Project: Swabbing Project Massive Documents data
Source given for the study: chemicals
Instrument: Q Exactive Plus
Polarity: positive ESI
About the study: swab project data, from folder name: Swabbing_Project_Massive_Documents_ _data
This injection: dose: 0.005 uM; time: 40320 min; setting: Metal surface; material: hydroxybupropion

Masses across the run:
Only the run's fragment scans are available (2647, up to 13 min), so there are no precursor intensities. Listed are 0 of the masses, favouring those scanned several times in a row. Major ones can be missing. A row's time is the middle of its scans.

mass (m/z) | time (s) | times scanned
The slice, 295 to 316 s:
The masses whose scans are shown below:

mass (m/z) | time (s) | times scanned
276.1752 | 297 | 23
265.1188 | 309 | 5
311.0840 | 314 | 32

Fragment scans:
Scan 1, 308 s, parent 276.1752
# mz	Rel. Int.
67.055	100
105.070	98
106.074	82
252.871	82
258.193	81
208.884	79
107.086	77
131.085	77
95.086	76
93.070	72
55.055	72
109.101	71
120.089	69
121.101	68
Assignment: Best ion formula, uncertain: C20H22N+.

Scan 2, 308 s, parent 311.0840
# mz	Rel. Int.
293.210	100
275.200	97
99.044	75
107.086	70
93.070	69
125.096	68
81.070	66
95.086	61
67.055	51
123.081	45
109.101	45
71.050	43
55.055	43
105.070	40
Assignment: Low-mass fragments fit 109.101 C8H13+, 107.086 C8H11+, 105.070 C8H9+, 95.086 C7H11+, 93.070 C7H9+, 81.070 C6H9+, 71.050 C4H7O+, 67.055 C5H7+, 55.055 C4H7+. No formula scored well. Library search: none.

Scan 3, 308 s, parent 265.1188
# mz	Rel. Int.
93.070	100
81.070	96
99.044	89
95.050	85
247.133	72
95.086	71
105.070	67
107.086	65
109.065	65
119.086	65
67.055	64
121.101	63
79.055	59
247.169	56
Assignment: Likely Phenylacetylglutamine, NC(=O)CCC(NC(=O)Cc1ccccc1)C(=O)O (C13H16N2O4, [M+H]+). Confidence 0.75. Likely class: Carboxylic acids and derivatives. A better scan would help confirm this.
Assigned peaks: 121.101 C9H13+ | 119.086 C9H11+ | 109.065 C7H9O+ | 107.086 C8H11+ | 105.070 C8H9+ | 99.044 C5H7O2+ | 95.086 C7H11+ | 95.050 C6H7O+ | 93.070 C7H9+ | 81.070 C6H9+ | 79.055 C6H7+ | 67.055 C5H7+
Structure candidates for C13H16N2O4 [M+H]+, most likely first: Phenylacetylglutamine, NC(=O)CCC(NC(=O)Cc1ccccc1)C(=O)O, p=0.75 | other, p=0.25

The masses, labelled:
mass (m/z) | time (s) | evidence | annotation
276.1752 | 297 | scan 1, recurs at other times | tentatively C20H22N+ (perhaps background, or a peak's tail)
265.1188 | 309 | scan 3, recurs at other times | likely Phenylacetylglutamine, C13H16N2O4 [M+H]+ (perhaps background, or a peak's tail)
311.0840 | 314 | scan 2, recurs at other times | not assigned (perhaps background, or a peak's tail)